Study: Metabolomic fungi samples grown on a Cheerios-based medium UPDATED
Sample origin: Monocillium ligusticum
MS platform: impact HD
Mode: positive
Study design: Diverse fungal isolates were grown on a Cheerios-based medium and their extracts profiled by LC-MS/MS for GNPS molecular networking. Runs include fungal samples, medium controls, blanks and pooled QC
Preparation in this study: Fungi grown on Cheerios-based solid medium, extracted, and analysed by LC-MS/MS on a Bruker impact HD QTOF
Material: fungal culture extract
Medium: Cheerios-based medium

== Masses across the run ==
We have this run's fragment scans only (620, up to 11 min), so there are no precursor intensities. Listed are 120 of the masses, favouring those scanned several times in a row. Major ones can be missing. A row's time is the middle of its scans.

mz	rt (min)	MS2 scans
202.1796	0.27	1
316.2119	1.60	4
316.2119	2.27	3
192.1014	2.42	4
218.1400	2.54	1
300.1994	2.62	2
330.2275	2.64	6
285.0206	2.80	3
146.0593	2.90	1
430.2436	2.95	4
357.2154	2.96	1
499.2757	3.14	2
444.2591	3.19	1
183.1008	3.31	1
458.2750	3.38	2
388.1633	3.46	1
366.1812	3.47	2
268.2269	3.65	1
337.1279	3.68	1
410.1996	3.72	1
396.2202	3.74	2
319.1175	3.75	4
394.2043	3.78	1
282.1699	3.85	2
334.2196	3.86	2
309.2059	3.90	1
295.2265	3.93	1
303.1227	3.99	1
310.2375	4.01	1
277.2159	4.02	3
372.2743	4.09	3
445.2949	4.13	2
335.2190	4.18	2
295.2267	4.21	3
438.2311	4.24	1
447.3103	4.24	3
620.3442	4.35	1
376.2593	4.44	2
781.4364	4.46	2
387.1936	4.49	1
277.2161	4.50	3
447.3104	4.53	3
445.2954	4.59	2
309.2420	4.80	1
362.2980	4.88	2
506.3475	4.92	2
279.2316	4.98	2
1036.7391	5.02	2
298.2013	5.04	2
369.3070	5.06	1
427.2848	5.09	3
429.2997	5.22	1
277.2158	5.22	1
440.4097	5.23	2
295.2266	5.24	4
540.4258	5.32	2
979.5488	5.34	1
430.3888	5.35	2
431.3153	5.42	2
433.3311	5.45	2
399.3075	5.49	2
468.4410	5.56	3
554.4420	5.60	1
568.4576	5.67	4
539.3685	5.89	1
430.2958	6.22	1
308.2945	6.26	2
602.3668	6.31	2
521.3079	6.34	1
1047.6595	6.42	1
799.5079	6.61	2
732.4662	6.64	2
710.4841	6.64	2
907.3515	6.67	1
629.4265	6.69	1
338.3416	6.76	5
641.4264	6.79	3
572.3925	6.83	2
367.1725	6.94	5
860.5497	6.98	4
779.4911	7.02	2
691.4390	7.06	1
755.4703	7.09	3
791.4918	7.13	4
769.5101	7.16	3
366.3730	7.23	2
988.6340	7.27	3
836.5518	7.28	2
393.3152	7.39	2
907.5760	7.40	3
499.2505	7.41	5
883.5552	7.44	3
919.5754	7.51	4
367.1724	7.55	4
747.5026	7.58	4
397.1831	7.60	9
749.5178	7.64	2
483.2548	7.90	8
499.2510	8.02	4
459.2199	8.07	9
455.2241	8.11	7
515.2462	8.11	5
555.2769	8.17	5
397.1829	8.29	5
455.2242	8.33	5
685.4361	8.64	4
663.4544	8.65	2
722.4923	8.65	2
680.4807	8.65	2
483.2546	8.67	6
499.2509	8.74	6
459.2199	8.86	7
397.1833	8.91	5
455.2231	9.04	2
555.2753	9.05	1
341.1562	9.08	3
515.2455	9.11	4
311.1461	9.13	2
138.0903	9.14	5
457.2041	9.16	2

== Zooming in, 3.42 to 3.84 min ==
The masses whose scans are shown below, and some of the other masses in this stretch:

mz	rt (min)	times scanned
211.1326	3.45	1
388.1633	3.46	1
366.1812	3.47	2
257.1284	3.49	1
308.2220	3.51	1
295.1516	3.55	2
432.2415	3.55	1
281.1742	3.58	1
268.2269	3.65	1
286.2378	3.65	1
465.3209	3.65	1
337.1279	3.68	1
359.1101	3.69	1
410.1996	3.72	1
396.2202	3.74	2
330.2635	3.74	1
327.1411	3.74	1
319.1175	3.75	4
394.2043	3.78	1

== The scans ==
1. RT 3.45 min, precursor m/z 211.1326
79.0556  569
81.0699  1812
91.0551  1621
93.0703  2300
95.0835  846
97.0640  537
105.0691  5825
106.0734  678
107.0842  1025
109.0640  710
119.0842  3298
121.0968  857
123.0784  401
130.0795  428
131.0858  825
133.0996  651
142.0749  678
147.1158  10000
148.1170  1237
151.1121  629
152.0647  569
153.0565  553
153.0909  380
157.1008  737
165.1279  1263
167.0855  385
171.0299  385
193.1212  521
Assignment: Likely formula C12H18O3 ([M+H]+, ion C12H19O3+).
Fragment ions:
- 81.0699 = C6H9+ (C6H10O3 lost)
- 93.0703 = C7H9+ (C5H10O3 lost)
- 97.0640 = C6H9O+ (C6H10O2 lost)
- 105.0691 = C8H9+ (C4H10O3 lost)
- 107.0842 = C8H11+ (C4H8O3 lost)
- 109.0640 = C7H9O+ (C5H10O2 lost)
- 119.0842 = C9H11+ (C3H8O3 lost)
- 131.0858 = C10H11+
- 133.0996 = C10H13+ (C2H6O3 lost)
- 147.1158 = C11H15+ (CH2O2 + H2O lost)
- 157.1008 = C12H13+ (3 H2O lost)
- 193.1212 = C12H17O2+ (H2O lost)

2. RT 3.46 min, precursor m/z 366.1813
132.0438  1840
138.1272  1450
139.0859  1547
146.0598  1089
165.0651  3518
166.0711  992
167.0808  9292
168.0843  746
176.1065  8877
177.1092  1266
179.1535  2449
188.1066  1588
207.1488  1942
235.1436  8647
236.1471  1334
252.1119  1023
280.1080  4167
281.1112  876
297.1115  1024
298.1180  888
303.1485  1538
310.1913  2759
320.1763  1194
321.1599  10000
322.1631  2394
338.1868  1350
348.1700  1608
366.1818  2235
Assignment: Brevianamide A, C21H23N3O3, [M+H]+, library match (level 2). SMILES CC1(C)C2CC34CCCN3C(=O)C2(CC12Nc1ccccc1C2=O)NC4=O.
Fragment ions:
- 132.0438 = C8H6NO+
- 138.1272 = C9H16N+
- 139.0859 = C7H11N2O+
- 146.0598 = C9H8NO+
- 165.0651 = C8H9N2O2+
- 167.0808 = C8H11N2O2+ (C13H13NO lost)
- 176.1065 = C11H14NO+ (C10H10N2O2 lost)
- 179.1535 = C11H19N2+ (C10H5NO3 lost)
- 188.1066 = C12H14NO+ (C9H10N2O2 lost)
- 207.1488 = C12H19N2O+ (C9H5NO2 lost)
- 235.1436 = C13H19N2O2+ (C8H5NO lost)
- 252.1119 = C15H14N3O+ (C6H10O2 lost)
- 298.1180 = C16H16N3O3+ (C5H8 lost)
- 303.1485 = C20H19N2O+ (CH5NO2 lost)
- 310.1913 = C19H24N3O+ (C2O2 lost)
- 321.1599 = C20H21N2O2+ (CH3NO lost)
- 348.1700 = C21H22N3O2+ (H2O lost)
- 366.1818 = precursor

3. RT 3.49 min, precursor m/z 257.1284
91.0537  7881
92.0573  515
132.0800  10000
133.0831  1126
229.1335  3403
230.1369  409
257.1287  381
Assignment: Composition C15H17N2O2+; not identified further.
Fragment ions:
- 91.0537 = C7H7+ (C8H10N2O2 lost)
- 132.0800 = C9H10N+ (C6H7NO2 lost)
- 229.1335 = C14H17N2O+ (CO lost)
- 257.1287 = precursor

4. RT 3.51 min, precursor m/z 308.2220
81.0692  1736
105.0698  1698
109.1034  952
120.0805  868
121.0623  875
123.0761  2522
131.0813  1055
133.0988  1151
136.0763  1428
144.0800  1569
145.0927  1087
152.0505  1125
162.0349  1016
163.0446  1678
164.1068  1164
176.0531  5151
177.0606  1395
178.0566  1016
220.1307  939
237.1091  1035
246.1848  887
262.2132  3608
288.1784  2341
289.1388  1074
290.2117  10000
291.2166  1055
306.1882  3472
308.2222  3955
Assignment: Likely formula C18H29NO3 ([M+H]+, ion C18H30NO3+).

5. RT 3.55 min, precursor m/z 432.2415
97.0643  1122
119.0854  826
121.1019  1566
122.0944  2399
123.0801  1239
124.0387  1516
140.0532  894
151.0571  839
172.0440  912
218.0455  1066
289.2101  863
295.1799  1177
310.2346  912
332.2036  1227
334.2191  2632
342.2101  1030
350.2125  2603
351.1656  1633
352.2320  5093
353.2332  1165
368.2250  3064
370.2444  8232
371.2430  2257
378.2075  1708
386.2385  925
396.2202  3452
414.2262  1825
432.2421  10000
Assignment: Mass differences fit 2 H2O to 396.2202, 3 H2O to 378.2075, CH2O2 + H2O to 368.2250. Small ions: 124.0387 C6H6NO2+, 119.0854 C9H11+, 97.0643 C6H9O+. No confident formula. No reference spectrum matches.

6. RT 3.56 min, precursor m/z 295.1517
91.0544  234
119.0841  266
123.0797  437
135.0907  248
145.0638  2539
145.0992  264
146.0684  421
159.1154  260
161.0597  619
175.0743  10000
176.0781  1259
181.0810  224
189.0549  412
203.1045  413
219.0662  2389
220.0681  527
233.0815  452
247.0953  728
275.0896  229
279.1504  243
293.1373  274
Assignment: Best ion formula, uncertain: C16H23O5+.
Fragment ions:
- 145.0638 = C10H9O+ (C6H14O4 lost)
- 161.0597 = C10H9O2+ (C6H14O3 lost)
- 175.0743 = C11H11O2+ (C5H12O3 lost)
- 247.0953 = C14H15O4+

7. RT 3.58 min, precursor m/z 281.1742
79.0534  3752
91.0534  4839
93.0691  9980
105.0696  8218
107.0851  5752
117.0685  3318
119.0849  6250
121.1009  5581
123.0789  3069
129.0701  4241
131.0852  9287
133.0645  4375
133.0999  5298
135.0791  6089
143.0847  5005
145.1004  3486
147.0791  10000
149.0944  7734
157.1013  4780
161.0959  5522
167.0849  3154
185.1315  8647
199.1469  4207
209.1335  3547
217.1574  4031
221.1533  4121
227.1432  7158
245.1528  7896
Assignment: Composition C16H25O4+; not identified further.
Fragment ions:
- 79.0534 = C6H7+
- 91.0534 = C7H7+ (C9H18O4 lost)
- 93.0691 = C7H9+ (C9H16O4 lost)
- 105.0696 = C8H9+ (C8H16O4 lost)
- 107.0851 = C8H11+ (C8H14O4 lost)
- 117.0685 = C9H9+ (C7H16O4 lost)
- 119.0849 = C9H11+ (C7H14O4 lost)
- 121.1009 = C9H13+ (C7H12O4 lost)
- 129.0701 = C10H9+
- 131.0852 = C10H11+ (C6H14O4 lost)
- 133.0645 = C9H9O+ (C7H16O3 lost)
- 133.0999 = C10H13+ (C6H12O4 lost)
- 135.0791 = C9H11O+ (C7H14O3 lost)
- 143.0847 = C11H11+
- 145.1004 = C11H13+ (C5H12O4 lost)
- 147.0791 = C10H11O+ (C6H14O3 lost)
- 161.0959 = C11H13O+ (C5H12O3 lost)
- 167.0849 = C13H11+
- 185.1315 = C14H17+
- 199.1469 = C15H19+
- 217.1574 = C15H21O+ (CH2O2 + H2O lost)
- 221.1533 = C14H21O2+ (C2H4O2 lost)
- 227.1432 = C16H19O+ (3 H2O lost)
- 245.1528 = C16H21O2+ (2 H2O lost)

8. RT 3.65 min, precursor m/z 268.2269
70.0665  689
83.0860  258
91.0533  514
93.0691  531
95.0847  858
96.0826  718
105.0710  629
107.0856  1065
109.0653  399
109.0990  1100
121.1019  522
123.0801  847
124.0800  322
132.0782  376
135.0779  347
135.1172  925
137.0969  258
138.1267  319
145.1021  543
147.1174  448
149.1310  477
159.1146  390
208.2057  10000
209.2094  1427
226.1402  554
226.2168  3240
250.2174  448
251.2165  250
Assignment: Composition C16H30NO2+; not identified further.
Fragment ions:
- 91.0533 = C7H7+
- 93.0691 = C7H9+ (C9H21NO2 lost)
- 95.0847 = C7H11+ (C9H19NO2 lost)
- 107.0856 = C8H11+ (C8H19NO2 lost)
- 149.1310 = C11H17+ (C5H13NO2 lost)
- 208.2057 = C14H26N+ (C2H4O2 lost)

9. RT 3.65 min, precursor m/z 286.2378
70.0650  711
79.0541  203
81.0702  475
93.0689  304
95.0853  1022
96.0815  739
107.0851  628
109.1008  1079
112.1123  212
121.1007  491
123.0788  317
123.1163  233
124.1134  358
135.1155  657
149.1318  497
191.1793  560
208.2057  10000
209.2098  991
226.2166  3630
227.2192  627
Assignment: Likely formula C16H31NO3 ([M+H]+, ion C16H32NO3+).
Fragment ions:
- 70.0650 = C4H8N+
- 81.0702 = C6H9+
- 95.0853 = C7H11+ (C9H21NO3 lost)
- 107.0851 = C8H11+
- 109.1008 = C8H13+ (C8H19NO3 lost)
- 121.1007 = C9H13+
- 135.1155 = C10H15+
- 149.1318 = C11H17+
- 191.1793 = C14H23+
- 208.2057 = C14H26N+ (C2H6O3 lost)
- 226.2166 = C14H28NO+ (C2H4O2 lost)

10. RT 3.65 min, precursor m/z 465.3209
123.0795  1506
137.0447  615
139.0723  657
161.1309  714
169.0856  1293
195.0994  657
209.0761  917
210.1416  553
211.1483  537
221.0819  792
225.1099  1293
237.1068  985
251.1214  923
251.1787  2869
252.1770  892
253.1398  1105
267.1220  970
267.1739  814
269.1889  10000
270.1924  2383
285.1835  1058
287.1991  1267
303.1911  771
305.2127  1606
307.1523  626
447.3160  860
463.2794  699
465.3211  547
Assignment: Best ion formula, uncertain: C27H45O6+. Some main peaks are unassigned, so the spectrum may be mixed.

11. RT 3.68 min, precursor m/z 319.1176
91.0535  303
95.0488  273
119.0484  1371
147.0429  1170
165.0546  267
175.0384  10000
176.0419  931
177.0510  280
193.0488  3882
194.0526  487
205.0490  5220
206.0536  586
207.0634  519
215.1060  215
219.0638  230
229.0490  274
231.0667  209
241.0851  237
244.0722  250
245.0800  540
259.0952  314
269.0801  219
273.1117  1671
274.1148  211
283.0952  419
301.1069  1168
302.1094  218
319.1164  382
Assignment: Composition C17H19O6+; not identified further.
Fragment ions:
- 119.0484 = C8H7O+
- 147.0429 = C9H7O2+ (C8H12O4 lost)
- 175.0384 = C10H7O3+ (C7H12O3 lost)
- 193.0488 = C10H9O4+ (C7H10O2 lost)
- 205.0490 = C11H9O4+ (C6H10O2 lost)
- 207.0634 = C11H11O4+ (C6H8O2 lost)
- 245.0800 = C14H13O4+ (C3H6O2 lost)
- 273.1117 = C16H17O4+ (CH2O2 lost)
- 283.0952 = C17H15O4+ (2 H2O lost)
- 301.1069 = C17H17O5+ (H2O lost)
- 319.1164 = precursor

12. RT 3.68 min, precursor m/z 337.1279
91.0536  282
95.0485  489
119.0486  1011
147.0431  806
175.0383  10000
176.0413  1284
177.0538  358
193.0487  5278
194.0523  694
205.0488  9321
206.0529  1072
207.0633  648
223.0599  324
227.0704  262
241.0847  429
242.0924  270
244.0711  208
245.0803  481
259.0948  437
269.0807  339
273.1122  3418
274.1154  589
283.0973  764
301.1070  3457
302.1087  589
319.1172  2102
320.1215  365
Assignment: Likely formula C17H20O7 ([M+H]+, ion C17H21O7+).
Fragment ions:
- 95.0485 = C6H7O+
- 119.0486 = C8H7O+
- 147.0431 = C9H7O2+ (C8H14O5 lost)
- 175.0383 = C10H7O3+ (C7H14O4 lost)
- 193.0487 = C10H9O4+ (C7H12O3 lost)
- 205.0488 = C11H9O4+ (C6H12O3 lost)
- 207.0633 = C11H11O4+ (C6H10O3 lost)
- 241.0847 = C15H13O3+
- 245.0803 = C14H13O4+ (C3H8O3 lost)
- 259.0948 = C15H15O4+ (C2H6O3 lost)
- 273.1122 = C16H17O4+ (CH2O2 + H2O lost)
- 301.1070 = C17H17O5+ (2 H2O lost)
- 319.1172 = C17H19O6+ (H2O lost)

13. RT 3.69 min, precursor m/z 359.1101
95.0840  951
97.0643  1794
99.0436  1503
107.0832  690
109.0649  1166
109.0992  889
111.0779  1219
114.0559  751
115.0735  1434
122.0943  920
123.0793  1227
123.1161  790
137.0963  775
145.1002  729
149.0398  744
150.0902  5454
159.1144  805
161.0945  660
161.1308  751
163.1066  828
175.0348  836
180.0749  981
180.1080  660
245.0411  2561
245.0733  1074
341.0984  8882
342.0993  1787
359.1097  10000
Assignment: Elutes with scan 12, and the two masses fit one molecule, C17H20O7, as [M+H]+ there and [M+Na]+ here. So this ion is probably C17H20NaO7+.
Fragment ions:
- 97.0643 = C6H9O+
- 99.0436 = C5H7O2+
- 109.0649 = C7H9O+
- 111.0779 = C5H12NaO+
- 123.1161 = C9H15+
- 137.0963 = C9H13O+
- 145.1002 = C11H13+
- 161.0945 = C11H13O+ (C6H7NaO6 lost)
- 161.1308 = C12H17+ (C5H3NaO7 lost)
- 175.0348 = C8H8NaO3+ (C9H12O4 lost)
- 245.0411 = C11H10NaO5+ (C6H10O2 lost)
- 341.0984 = C17H18NaO6+ (H2O lost)
- 359.1097 = precursor

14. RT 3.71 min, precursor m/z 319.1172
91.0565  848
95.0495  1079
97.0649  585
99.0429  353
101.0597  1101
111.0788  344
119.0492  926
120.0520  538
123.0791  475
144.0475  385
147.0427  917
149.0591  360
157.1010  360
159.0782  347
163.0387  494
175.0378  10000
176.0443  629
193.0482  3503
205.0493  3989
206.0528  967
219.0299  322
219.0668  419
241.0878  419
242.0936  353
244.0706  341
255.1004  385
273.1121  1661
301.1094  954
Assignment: Composition C17H19O6+; not identified further.
Fragment ions:
- 95.0495 = C6H7O+
- 97.0649 = C6H9O+
- 101.0597 = C5H9O2+
- 119.0492 = C8H7O+
- 147.0427 = C9H7O2+ (C8H12O4 lost)
- 163.0387 = C9H7O3+ (C8H12O3 lost)
- 175.0378 = C10H7O3+ (C7H12O3 lost)
- 193.0482 = C10H9O4+ (C7H10O2 lost)
- 205.0493 = C11H9O4+ (C6H10O2 lost)
- 273.1121 = C16H17O4+ (CH2O2 lost)

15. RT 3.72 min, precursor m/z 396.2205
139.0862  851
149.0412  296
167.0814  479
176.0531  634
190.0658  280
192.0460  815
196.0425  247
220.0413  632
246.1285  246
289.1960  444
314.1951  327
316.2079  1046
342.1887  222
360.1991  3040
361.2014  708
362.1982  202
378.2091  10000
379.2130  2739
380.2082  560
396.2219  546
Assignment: Mass differences fit H2O to 378.2091, 2 H2O to 360.1991. Small ions: 139.0862 C7H11N2O+. No confident formula. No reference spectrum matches.

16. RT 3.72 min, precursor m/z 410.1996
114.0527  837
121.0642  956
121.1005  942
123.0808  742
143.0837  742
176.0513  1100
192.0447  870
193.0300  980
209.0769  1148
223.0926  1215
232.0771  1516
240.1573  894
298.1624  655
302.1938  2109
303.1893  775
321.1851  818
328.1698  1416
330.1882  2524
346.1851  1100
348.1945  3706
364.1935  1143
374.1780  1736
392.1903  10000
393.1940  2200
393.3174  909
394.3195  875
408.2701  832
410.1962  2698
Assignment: Mass differences fit 2 H2O to 374.1780, CH2O2 to 364.1935. Small ions: 121.1005 C9H13+. No confident formula. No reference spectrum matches.

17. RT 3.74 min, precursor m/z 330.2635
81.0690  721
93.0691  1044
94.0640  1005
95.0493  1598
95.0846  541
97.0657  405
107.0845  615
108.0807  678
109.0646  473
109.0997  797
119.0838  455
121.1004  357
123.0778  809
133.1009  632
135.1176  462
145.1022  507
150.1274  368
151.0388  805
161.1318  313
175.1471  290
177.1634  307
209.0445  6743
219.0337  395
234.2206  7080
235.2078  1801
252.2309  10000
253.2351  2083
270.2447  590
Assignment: Composition C18H36NO4+; not identified further.
Fragment ions:
- 81.0690 = C6H9+
- 93.0691 = C7H9+
- 94.0640 = C6H8N+
- 95.0493 = C6H7O+
- 95.0846 = C7H11+
- 107.0845 = C8H11+
- 108.0807 = C7H10N+
- 109.0646 = C7H9O+
- 109.0997 = C8H13+
- 133.1009 = C10H13+
- 234.2206 = C16H28N+
- 252.2309 = C16H30NO+ (C2H6O3 lost)

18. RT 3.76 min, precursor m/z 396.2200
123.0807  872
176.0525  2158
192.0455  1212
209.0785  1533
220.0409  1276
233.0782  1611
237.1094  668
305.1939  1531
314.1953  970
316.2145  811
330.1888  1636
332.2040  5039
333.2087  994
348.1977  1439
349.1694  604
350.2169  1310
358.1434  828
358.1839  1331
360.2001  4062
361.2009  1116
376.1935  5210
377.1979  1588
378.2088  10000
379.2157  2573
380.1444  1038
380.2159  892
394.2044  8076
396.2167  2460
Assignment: Mass differences fit H2O to 378.2088, CH2O2 + H2O to 332.2040. Tentative formulas, best first: C21H34NO4S+ 0.76. If C21H34NO4S+: peaks explained: 378.2088 C21H32NO3S+, 348.1977 C20H30NO2S+, 332.2040 C20H30NOS+, 330.1888 C20H28NOS+, 176.0525 C10H10NS+. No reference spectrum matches.

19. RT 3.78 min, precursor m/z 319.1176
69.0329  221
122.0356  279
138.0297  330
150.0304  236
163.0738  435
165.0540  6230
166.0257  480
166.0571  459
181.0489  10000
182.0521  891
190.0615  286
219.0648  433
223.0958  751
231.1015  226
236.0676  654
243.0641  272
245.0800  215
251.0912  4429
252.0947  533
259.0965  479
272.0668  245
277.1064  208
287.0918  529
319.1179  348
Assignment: C17H18O6, seen as [M+H]+. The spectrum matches Dechlorogriseofulvin, COC1=CC(=O)CC(C)C12Oc1cc(OC)cc(OC)c1C2=O (MSI level 2). (Benzofurans).
Fragment ions:
- 163.0738 = C10H11O2+ (C7H8O4 lost)
- 165.0540 = C9H9O3+ (C8H10O3 lost)
- 181.0489 = C9H9O4+ (C8H10O2 lost)
- 219.0648 = C12H11O4+ (C5H8O2 lost)
- 223.0958 = C12H15O4+ (C5H4O2 lost)
- 231.1015 = C14H15O3+ (C3H4O3 lost)
- 243.0641 = C14H11O4+ (C3H8O2 lost)
- 245.0800 = C14H13O4+ (C3H6O2 lost)
- 251.0912 = C13H15O5+ (C4H4O lost)
- 259.0965 = C15H15O4+ (C2H4O2 lost)
- 277.1064 = C15H17O5+ (C2H2O lost)
- 319.1179 = precursor

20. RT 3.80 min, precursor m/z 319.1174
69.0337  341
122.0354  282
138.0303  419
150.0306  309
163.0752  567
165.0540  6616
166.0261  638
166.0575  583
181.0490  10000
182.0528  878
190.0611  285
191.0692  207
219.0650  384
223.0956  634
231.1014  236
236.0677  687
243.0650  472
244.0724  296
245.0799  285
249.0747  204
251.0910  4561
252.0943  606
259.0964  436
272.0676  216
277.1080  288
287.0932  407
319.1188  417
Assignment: [M+H]+ of Dechlorogriseofulvin (C17H18O6); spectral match. O=C1C=C(OC)C2(Oc3cc(OC)cc(OC)c3C2=O)C(C)C1.
Fragment ions:
- 163.0752 = C10H11O2+ (C7H8O4 lost)
- 165.0540 = C9H9O3+ (C8H10O3 lost)
- 181.0490 = C9H9O4+ (C8H10O2 lost)
- 191.0692 = C11H11O3+ (C6H8O3 lost)
- 219.0650 = C12H11O4+ (C5H8O2 lost)
- 223.0956 = C12H15O4+ (C5H4O2 lost)
- 231.1014 = C14H15O3+ (C3H4O3 lost)
- 243.0650 = C14H11O4+ (C3H8O2 lost)
- 245.0799 = C14H13O4+ (C3H6O2 lost)
- 249.0747 = C13H13O5+ (C4H6O lost)
- 251.0910 = C13H15O5+ (C4H4O lost)
- 259.0964 = C15H15O4+ (C2H4O2 lost)
- 319.1188 = precursor

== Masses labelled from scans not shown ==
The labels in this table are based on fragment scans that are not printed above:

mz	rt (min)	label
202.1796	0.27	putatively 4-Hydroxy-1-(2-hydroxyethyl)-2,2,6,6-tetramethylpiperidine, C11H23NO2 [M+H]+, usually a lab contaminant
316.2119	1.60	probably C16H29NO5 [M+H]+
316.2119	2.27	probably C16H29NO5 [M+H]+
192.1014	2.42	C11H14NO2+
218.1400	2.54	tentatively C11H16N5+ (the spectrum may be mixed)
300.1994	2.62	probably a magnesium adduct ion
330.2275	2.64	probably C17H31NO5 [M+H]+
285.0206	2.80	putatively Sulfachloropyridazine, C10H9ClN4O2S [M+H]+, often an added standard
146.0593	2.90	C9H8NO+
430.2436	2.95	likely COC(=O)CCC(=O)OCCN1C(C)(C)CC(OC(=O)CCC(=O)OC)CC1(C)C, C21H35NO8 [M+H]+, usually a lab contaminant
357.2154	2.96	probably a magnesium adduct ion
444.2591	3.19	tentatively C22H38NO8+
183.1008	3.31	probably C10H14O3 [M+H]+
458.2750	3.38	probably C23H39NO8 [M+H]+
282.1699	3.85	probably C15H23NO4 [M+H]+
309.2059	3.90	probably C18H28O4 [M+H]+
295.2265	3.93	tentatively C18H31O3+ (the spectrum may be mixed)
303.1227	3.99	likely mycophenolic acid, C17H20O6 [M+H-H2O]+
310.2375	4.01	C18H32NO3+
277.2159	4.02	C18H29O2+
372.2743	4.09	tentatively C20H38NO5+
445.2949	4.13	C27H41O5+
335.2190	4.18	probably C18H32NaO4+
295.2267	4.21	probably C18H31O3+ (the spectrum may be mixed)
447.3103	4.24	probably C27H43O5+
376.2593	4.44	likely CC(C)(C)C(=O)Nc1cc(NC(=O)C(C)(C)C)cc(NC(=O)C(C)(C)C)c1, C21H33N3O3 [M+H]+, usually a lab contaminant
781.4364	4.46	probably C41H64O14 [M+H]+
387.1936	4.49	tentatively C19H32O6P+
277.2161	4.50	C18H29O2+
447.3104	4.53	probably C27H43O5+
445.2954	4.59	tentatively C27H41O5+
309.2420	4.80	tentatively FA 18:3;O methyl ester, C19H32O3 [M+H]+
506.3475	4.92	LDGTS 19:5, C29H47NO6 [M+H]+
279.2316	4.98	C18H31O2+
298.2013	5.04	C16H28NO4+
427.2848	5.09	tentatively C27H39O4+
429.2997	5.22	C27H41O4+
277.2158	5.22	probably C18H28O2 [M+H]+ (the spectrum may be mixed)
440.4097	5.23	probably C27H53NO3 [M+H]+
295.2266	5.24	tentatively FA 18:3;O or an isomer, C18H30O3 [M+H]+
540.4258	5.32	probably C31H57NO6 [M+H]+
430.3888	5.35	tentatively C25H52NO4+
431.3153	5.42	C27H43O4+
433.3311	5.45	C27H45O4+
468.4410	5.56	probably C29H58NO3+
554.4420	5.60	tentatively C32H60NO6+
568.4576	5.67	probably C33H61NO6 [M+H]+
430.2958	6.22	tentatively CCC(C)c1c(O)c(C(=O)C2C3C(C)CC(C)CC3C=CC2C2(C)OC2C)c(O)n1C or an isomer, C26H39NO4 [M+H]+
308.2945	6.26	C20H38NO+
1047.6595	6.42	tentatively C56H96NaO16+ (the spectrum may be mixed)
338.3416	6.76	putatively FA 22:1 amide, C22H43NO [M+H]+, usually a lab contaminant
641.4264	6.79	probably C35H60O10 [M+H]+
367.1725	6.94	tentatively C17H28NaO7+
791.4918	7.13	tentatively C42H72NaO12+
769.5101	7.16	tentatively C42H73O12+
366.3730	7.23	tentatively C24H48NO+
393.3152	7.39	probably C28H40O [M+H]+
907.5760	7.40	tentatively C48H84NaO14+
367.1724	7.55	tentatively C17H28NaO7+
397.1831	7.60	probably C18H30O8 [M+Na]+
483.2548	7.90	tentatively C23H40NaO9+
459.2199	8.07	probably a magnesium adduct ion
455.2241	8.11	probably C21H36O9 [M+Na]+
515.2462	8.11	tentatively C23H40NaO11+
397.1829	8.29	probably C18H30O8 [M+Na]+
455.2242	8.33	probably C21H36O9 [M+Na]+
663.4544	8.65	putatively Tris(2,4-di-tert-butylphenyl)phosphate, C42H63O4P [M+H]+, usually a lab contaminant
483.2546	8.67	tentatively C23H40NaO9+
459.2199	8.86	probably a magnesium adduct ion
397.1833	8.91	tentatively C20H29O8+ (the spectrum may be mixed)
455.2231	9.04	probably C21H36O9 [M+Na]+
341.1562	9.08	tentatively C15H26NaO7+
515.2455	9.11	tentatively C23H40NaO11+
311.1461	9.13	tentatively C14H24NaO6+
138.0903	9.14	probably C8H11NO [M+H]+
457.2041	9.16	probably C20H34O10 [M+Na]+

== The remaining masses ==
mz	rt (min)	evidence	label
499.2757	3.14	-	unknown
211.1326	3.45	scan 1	probably C12H18O3 [M+H]+
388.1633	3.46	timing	probably [M+Na]+ of the molecule that gives 366.1812 (putatively Brevianamide A)
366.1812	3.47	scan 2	putatively Brevianamide A, C21H23N3O3 [M+H]+
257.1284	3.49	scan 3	C15H17N2O2+
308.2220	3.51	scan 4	probably C18H29NO3 [M+H]+
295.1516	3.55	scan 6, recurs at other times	tentatively C16H23O5+ (perhaps background, or a peak's tail)
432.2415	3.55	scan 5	unknown
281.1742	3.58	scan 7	C16H25O4+
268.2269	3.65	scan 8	C16H30NO2+
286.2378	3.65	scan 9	probably C16H31NO3 [M+H]+
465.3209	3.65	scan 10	tentatively C27H45O6+ (the spectrum may be mixed)
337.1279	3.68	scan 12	probably C17H20O7 [M+H]+
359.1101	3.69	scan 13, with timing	probably [M+Na]+ of the molecule that gives 337.1279 (C17H20O7)
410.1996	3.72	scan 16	unknown
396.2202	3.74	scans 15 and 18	unknown
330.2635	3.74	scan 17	C18H36NO4+
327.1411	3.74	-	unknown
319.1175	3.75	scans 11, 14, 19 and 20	putatively Dechlorogriseofulvin, C17H18O6 [M+H]+
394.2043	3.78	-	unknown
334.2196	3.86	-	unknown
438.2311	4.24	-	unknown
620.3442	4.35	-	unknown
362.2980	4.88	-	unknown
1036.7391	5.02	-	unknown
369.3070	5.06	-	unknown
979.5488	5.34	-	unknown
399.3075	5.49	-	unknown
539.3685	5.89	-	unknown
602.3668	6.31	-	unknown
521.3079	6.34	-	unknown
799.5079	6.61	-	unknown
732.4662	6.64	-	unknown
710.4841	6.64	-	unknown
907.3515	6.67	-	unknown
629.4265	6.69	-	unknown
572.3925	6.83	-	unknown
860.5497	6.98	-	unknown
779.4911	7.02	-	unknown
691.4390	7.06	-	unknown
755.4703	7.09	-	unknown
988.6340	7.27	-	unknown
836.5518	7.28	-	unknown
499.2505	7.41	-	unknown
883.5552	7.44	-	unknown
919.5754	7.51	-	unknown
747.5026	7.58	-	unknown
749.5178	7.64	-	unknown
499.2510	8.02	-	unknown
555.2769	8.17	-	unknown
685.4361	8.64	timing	probably [M+Na]+ of the molecule that gives 663.4544 (putatively Tris(2,4-di-tert-butylphenyl)phosphate), usually a lab contaminant
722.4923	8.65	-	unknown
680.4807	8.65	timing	probably [M+NH4]+ of the molecule that gives 663.4544 (putatively Tris(2,4-di-tert-butylphenyl)phosphate), usually a lab contaminant
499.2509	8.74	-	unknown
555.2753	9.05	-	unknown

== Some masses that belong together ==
- At 3.47 min, 2 masses probably come from one molecule, putatively Brevianamide A (C21H23N3O3): 366.1812 [M+H]+ and 388.1633 [M+Na]+.
- At 3.68 min, 2 masses probably come from one molecule, C17H20O7: 337.1279 [M+H]+ and 359.1101 [M+Na]+.
- At 8.65 min, 3 masses probably come from one molecule, putatively Tris(2,4-di-tert-butylphenyl)phosphate (C42H63O4P), usually a lab contaminant: 663.4544 [M+H]+, 685.4361 [M+Na]+ and 680.4807 [M+NH4]+.